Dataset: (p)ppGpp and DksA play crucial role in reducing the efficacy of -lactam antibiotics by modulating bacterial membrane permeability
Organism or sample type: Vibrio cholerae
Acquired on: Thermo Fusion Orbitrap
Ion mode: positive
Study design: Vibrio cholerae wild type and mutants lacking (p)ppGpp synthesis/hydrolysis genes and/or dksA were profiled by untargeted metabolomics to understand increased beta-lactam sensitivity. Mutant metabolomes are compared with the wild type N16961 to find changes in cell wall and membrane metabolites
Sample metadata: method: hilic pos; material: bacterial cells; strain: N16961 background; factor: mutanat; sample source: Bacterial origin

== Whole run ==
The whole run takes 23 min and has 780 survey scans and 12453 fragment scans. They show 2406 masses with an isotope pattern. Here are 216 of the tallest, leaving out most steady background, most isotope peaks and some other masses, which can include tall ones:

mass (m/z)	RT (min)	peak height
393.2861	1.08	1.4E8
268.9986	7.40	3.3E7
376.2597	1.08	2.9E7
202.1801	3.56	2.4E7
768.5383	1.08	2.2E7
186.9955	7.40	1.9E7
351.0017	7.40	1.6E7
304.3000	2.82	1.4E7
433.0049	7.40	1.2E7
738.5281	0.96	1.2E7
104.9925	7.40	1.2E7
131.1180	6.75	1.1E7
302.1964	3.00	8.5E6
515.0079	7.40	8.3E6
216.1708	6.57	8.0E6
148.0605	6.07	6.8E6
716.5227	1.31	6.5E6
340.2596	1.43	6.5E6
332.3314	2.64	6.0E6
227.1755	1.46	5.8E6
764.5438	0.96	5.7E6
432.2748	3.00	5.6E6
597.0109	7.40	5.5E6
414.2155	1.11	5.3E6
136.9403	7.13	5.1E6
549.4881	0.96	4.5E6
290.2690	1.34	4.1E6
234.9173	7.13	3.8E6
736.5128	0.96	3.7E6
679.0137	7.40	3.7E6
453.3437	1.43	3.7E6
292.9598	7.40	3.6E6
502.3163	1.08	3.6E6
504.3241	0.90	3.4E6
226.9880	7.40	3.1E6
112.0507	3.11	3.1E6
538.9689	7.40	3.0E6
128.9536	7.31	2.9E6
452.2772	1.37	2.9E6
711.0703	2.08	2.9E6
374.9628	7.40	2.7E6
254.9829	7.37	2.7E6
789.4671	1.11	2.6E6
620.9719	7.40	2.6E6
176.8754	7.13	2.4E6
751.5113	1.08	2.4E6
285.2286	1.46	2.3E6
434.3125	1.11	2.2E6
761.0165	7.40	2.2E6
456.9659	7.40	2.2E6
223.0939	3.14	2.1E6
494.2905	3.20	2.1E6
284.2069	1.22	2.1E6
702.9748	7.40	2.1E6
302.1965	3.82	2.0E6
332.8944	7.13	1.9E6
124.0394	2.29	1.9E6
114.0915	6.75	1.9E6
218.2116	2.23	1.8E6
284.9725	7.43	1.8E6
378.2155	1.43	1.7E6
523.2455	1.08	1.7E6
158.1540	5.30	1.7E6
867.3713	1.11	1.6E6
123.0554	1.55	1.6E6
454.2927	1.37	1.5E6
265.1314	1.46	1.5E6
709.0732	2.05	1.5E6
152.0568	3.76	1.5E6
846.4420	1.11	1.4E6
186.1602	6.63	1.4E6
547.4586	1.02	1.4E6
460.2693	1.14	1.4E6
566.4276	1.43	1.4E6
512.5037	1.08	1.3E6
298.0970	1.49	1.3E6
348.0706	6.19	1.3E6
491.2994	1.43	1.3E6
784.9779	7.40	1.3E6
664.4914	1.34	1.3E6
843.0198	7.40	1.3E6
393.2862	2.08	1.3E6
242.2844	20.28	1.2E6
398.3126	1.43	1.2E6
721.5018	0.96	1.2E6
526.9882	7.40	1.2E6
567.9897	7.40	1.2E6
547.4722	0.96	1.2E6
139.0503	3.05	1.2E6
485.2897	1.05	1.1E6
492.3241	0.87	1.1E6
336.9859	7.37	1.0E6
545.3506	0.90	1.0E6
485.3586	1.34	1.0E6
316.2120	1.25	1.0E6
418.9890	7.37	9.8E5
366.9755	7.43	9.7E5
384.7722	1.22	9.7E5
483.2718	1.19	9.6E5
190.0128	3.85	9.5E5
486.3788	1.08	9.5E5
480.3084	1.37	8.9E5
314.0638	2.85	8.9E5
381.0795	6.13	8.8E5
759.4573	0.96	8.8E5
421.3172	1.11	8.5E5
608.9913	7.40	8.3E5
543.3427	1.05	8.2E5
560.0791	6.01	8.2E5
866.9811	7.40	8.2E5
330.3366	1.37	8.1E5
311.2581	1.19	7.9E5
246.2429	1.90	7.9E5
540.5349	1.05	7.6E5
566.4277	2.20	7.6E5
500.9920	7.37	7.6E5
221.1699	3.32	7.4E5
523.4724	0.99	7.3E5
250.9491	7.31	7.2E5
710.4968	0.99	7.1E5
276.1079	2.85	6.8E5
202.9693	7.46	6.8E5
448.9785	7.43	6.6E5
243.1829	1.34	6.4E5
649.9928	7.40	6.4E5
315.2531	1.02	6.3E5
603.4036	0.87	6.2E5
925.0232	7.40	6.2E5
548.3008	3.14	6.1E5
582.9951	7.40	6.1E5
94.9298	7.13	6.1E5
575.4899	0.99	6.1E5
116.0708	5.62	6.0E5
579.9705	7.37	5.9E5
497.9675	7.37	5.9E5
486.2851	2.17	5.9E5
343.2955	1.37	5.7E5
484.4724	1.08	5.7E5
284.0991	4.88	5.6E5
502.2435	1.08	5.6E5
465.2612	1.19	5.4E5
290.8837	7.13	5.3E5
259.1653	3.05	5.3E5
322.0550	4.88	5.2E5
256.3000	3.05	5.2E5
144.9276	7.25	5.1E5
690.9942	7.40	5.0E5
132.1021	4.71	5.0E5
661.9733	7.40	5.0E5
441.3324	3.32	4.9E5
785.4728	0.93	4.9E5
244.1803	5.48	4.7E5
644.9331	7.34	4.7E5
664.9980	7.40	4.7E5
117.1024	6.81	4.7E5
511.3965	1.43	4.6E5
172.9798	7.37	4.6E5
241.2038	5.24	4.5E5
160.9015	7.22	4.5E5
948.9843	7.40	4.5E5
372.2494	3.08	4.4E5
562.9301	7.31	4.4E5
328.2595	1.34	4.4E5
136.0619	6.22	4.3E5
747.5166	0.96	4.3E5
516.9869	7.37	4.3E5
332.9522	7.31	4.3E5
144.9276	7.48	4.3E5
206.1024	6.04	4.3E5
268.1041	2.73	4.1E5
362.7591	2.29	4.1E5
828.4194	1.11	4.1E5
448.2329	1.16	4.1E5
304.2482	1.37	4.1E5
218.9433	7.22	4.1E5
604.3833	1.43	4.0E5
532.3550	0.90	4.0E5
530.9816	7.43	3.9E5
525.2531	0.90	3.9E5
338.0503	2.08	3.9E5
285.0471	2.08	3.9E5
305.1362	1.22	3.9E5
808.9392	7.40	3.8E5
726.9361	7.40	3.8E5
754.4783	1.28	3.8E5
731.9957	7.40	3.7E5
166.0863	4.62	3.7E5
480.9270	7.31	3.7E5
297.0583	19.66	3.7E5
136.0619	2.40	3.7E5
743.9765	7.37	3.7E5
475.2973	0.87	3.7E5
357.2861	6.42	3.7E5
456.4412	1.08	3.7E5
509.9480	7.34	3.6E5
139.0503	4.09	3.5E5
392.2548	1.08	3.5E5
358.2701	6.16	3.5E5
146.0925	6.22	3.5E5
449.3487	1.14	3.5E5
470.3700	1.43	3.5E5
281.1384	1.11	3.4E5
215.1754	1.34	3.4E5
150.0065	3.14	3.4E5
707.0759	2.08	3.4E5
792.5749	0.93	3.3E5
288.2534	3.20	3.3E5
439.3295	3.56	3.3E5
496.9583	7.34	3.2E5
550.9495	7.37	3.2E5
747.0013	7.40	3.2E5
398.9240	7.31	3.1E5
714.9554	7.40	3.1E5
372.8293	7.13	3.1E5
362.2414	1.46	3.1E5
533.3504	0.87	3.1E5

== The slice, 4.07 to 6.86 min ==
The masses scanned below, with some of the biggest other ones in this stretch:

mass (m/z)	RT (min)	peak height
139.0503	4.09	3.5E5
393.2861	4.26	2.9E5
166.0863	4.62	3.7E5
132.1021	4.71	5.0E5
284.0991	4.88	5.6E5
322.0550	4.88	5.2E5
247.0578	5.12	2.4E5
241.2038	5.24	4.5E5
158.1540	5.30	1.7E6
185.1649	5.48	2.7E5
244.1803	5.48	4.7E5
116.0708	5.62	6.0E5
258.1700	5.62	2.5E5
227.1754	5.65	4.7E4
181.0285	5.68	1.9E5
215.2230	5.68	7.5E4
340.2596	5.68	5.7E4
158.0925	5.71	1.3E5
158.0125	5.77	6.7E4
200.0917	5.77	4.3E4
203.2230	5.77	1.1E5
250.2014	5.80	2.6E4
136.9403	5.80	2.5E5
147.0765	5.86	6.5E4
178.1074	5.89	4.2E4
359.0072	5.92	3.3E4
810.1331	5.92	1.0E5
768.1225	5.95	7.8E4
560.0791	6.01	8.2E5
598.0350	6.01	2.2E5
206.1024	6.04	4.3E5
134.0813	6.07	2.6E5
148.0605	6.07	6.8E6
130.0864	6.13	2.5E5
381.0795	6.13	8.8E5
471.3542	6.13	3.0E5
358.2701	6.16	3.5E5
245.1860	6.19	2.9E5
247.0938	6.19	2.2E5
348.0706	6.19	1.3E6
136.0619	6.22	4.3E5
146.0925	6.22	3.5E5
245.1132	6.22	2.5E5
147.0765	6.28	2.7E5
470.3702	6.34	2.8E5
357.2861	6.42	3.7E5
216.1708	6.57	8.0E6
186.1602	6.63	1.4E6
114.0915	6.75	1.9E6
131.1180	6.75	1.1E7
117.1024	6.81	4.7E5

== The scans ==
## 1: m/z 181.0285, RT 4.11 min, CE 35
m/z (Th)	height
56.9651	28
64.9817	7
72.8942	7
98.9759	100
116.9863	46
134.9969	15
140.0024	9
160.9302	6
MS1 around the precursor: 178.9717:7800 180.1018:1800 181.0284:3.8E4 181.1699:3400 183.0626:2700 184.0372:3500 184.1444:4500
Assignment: Reads as inorganic or metal-containing ion.

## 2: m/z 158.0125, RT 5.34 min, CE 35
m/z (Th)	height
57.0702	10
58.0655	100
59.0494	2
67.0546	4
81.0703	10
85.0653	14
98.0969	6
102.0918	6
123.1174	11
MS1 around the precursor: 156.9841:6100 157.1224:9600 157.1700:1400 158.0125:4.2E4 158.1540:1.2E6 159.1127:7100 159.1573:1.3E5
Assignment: No confident formula. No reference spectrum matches. The spectrum may be mixed.

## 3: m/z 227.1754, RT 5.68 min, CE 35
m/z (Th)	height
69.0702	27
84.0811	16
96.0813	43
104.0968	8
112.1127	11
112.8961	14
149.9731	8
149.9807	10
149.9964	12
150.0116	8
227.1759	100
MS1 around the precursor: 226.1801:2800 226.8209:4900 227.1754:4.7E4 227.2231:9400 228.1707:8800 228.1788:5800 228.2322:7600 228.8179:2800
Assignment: Ion formula C12H23N2O2+; adduct and structure open.
Annotated peaks:
- 69.0702 C5H9+
- 84.0811 C5H10N+
- 96.0813 C6H10N+
- 112.1127 C7H14N+
- 227.1759 C12H23N2O2+ (precursor)

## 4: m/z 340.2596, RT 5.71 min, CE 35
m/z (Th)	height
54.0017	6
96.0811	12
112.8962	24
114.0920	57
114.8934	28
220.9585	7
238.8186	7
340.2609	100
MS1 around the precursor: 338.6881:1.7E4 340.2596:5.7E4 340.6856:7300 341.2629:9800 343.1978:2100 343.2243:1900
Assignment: No confident formula. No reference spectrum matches.

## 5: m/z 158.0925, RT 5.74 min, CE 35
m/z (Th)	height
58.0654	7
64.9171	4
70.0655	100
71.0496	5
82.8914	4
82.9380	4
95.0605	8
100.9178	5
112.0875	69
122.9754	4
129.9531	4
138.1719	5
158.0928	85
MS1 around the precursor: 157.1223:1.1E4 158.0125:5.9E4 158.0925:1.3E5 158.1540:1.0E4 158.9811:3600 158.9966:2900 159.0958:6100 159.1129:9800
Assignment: Ion C6H12N3O2+, likely [M+H]+ of C6H11N3O2; structure open. Likely class: Carboxylic acids and derivatives.
Annotated peaks:
- 58.0654 C3H8N+
- 70.0655 C4H8N+
- 71.0496 C4H7O+
- 95.0605 C5H7N2+
- 112.0875 C5H10N3+
- 158.0928 C6H12N3O2+ (precursor)
Structure candidates for C6H11N3O2 [M+H]+, most likely first:
- 2-amino-5-(cyanoamino)pentanoic acid, N#CNCCCC(N)C(=O)O 30%
- NC1=NCCCC(C(=O)O)N1 23%
- 2-amino-2-(propyliminomethylimino)acetic acid, CCCN=CN=C(N)C(=O)O 4%
- other 43%

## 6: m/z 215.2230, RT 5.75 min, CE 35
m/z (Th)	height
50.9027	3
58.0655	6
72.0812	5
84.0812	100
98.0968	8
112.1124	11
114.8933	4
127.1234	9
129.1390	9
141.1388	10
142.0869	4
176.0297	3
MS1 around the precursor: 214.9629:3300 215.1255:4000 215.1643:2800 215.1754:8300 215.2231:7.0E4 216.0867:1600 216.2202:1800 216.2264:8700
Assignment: Ion C11H27N4+, likely [M+H]+ of C11H26N4; structure open. Likely class: Organonitrogen compounds.
Annotated peaks:
- 58.0655 C3H8N+
- 72.0812 C4H10N+
- 84.0812 C5H10N+
- 98.0968 C6H12N+
- 112.1124 C7H14N+
- 127.1234 C7H15N2+
- 129.1390 C7H17N2+
- 141.1388 C8H17N2+
Structure candidates for C11H26N4 [M+H]+, most likely first:
- C=NCCCNCCCCNCCCN 23%
- 1,4,8,12-tetrazacyclopentadecane, C1CNCCCNCCNCCCNC1 6%
- 1,4,7,11-tetrazacyclopentadecane, C1CCNCCNCCNCCCNC1 4%
- other 67%

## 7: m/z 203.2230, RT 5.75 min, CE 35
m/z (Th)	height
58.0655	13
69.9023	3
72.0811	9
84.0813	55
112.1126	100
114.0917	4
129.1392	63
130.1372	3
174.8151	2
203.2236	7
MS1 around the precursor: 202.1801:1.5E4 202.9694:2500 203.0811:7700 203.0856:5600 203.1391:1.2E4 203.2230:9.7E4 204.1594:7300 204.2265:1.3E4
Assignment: Level 2: Spermine | C10H26N4 | [M+H]+ | NCCCNCCCCNCCCN. Belongs to Organonitrogen compounds.
Annotated peaks:
- 58.0655 C3H8N+
- 72.0811 C4H10N+
- 84.0813 C5H10N+
- 129.1392 C7H17N2+
- 203.2236 C10H27N4+ (precursor)

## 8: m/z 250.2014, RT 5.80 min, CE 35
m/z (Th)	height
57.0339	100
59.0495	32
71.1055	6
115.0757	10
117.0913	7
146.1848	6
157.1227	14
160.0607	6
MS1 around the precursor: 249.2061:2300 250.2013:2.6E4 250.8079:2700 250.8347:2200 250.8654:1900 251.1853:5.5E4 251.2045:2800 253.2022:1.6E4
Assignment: Ion formula probably C12H28NO4+.
Annotated peaks:
- 57.0339 C3H5O+
- 59.0495 C3H7O+
- 115.0757 C6H11O2+
- 117.0913 C6H13O2+
- 157.1227 C9H17O2+

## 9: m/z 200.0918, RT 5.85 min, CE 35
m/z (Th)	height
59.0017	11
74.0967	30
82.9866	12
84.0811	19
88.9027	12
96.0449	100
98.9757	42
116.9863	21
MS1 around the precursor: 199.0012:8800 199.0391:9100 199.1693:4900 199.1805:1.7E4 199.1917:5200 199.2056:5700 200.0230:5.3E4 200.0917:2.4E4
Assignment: Ion formula probably C9H14NO4+. The spectrum may be mixed.

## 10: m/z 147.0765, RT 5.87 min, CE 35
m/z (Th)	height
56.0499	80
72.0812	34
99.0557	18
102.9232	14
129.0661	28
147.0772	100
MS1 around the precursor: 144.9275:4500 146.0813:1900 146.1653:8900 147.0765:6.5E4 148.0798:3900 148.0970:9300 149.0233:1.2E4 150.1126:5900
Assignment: Ion formula C5H11N2O3+; adduct and structure open.
Annotated peaks:
- 56.0499 C3H6N+
- 72.0812 C4H10N+
- 99.0557 C4H7N2O+
- 129.0661 C5H9N2O2+
- 147.0772 C5H11N2O3+ (precursor)
Structure candidates for C5H10N2O3 [M+H]+, most likely first:
- Dimethylol ethylene urea, O=C1N(CO)CCN1CO 37%
- other 63%

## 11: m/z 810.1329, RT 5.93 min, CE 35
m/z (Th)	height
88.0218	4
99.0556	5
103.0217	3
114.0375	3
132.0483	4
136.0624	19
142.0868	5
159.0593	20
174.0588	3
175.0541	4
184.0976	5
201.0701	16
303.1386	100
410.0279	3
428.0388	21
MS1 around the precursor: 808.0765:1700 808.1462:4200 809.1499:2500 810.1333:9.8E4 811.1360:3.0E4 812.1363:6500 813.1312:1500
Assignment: [M+H]+ of C23H38N7O17P3S. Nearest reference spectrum Acetyl-CoA, CC(=O)SCCNC(=O)CCNC(=O)C(O)C(C)(C)COP(=O)(O)OP(=O)(O)OCC1OC(n2cnc3c(N)ncnc32)C(O)C1OP(=O)(O)O; the fit is partial, so an isomer is as likely. Class: Lipids and lipid-like molecules / Fatty Acyls.
Annotated peaks:
- 136.0624 C5H6N5+
- 159.0593 C6H11N2OS+

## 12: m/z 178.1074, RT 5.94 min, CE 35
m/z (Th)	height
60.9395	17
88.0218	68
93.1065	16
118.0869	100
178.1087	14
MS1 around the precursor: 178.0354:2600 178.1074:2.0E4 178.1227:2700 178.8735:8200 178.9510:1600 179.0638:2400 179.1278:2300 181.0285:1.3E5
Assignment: Ion C7H16NO4+, likely [M+H]+ of C7H15NO4; structure open. Likely class: Carboxylic acids and derivatives.
Annotated peaks:
- 118.0869 C5H12NO2+
- 178.1087 C7H16NO4+ (precursor)

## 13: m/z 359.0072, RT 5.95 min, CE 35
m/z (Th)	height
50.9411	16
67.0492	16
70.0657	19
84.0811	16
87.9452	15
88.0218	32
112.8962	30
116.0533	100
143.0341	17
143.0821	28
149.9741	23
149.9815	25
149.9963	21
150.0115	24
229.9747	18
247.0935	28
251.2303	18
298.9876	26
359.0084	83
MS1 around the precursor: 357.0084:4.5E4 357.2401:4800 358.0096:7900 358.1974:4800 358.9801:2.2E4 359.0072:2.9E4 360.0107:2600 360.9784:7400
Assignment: Mass differences fit C2H4O2 to 298.9876. No confident formula. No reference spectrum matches.

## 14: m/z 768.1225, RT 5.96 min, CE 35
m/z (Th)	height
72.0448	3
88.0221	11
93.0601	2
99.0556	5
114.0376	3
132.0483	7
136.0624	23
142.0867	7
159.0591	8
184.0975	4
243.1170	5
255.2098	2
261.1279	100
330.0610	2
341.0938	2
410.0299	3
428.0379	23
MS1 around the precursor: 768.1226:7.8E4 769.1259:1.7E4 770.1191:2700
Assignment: [M+H]+ of Coenzyme a (C21H36N7O16P3S); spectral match. C1(OP(=O)(O)O)C(COP(=O)(O)OP(=O)(O)OCC(C)(C)C(O)C(=O)NCCC(=O)NCCS)OC(n2cnc3c(N)ncnc32)C1O. Class: Purine nucleotides.
Annotated peaks:
- 72.0448 C3H6NO+
- 88.0221 C3H6NS+
- 99.0556 C4H7N2O+
- 114.0376 C5H8NS+
- 132.0483 C5H10NOS+
- 136.0624 C5H6N5+ protonated adenine
- 159.0591 C6H11N2OS+

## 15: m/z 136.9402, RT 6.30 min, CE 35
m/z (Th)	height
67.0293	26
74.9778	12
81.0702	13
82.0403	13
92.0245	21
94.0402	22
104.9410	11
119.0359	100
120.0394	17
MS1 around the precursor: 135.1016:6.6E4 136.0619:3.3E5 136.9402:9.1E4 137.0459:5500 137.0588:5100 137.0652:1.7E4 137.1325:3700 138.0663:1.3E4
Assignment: No confident formula. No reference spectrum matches.

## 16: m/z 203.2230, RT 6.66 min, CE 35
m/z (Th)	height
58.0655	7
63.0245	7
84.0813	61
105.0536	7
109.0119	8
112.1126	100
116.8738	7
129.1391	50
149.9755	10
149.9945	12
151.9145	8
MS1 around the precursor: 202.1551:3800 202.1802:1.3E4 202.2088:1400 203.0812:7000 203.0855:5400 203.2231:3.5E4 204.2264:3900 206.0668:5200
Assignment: Ion formula probably C10H27N4+. The call may need more than this one scan. Some main peaks are unassigned, so the spectrum may be mixed.

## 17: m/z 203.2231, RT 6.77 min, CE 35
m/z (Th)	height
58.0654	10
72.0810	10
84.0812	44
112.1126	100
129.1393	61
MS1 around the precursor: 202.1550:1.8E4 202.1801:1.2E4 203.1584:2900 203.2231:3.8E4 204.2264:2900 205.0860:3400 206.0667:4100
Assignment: Spermine, C10H26N4, [M+H]+, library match (level 2). SMILES NCCCNCCCCNCCCN. Class: Organonitrogen compounds.
Annotated peaks:
- 58.0654 C3H8N+
- 72.0810 C4H10N+
- 84.0812 C5H10N+
- 129.1393 C7H17N2+

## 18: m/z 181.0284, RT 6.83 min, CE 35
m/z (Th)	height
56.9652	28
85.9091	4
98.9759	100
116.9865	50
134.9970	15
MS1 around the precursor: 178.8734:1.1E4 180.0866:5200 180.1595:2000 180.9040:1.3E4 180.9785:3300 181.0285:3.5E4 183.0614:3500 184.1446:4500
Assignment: Reads as inorganic or metal-containing ion.

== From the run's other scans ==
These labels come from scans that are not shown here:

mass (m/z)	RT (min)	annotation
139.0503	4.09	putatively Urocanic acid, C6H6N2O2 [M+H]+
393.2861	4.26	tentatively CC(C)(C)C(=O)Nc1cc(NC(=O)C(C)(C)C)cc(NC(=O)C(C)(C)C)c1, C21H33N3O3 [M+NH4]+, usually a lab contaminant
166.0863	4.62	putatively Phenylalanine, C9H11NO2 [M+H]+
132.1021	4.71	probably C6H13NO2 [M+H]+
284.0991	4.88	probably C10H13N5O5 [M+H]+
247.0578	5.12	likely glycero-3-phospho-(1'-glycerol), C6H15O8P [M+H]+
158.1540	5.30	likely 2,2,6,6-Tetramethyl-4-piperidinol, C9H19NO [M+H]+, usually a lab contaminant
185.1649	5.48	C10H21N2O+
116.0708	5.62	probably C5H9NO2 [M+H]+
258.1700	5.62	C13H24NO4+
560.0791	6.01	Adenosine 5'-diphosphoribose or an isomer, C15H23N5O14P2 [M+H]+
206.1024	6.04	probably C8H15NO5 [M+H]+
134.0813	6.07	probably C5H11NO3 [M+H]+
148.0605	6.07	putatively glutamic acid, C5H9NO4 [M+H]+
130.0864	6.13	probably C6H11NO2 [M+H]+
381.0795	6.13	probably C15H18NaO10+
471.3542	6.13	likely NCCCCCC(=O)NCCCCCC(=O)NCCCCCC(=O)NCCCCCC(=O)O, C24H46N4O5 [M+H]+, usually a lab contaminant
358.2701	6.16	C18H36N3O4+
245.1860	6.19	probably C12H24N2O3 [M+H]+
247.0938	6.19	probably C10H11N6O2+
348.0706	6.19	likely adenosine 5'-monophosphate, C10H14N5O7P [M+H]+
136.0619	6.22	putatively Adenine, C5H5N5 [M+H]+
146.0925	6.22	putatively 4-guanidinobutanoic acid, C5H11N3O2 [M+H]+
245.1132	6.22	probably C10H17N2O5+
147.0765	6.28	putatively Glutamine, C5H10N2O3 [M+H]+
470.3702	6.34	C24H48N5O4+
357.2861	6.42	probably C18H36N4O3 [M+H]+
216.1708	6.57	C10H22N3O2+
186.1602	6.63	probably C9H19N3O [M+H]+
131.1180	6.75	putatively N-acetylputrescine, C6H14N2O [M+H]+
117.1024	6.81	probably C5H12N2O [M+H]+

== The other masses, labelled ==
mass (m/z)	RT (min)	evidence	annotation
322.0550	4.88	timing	probably [M+K]+ of the molecule that gives 284.0991 (C10H13N5O5)
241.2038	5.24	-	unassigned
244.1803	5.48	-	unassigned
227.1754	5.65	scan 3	C12H23N2O2+
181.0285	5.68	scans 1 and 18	probably an inorganic or metal-containing ion
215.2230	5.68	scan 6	probably C11H26N4 [M+H]+
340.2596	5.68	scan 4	unassigned
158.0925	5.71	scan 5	probably C6H11N3O2 [M+H]+
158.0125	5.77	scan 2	unassigned
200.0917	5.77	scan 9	tentatively C9H14NO4+ (the spectrum may be mixed)
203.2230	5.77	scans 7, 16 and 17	putatively Spermine, C10H26N4 [M+H]+
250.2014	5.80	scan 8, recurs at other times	tentatively C12H28NO4+ (perhaps background, or a peak's tail)
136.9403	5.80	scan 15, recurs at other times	unassigned (perhaps background, or a peak's tail)
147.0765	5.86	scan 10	C5H11N2O3+
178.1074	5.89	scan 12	probably C7H15NO4 [M+H]+
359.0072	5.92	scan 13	unassigned
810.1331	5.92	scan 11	tentatively Acetyl-CoA or an isomer, C23H38N7O17P3S [M+H]+
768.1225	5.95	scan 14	putatively Coenzyme a, C21H36N7O16P3S [M+H]+
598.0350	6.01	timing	probably [M+K]+ of the molecule that gives 560.0791 (Adenosine 5'-diphosphoribose or an isomer)
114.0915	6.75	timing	probably [M+H-NH3]+ of the molecule that gives 131.1180 (putatively N-acetylputrescine)

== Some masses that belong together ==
- At 4.88 min, 2 masses probably come from one molecule, C10H13N5O5: 284.0991 [M+H]+ and 322.0550 [M+K]+.
- At 6.01 min, 2 masses probably come from one molecule, Adenosine 5'-diphosphoribose or an isomer (C15H23N5O14P2): 560.0791 [M+H]+ and 598.0350 [M+K]+.
- At 6.75 min, 2 masses probably come from one molecule, putatively N-acetylputrescine (C6H14N2O): 131.1180 [M+H]+ and 114.0915 [M+H-NH3]+.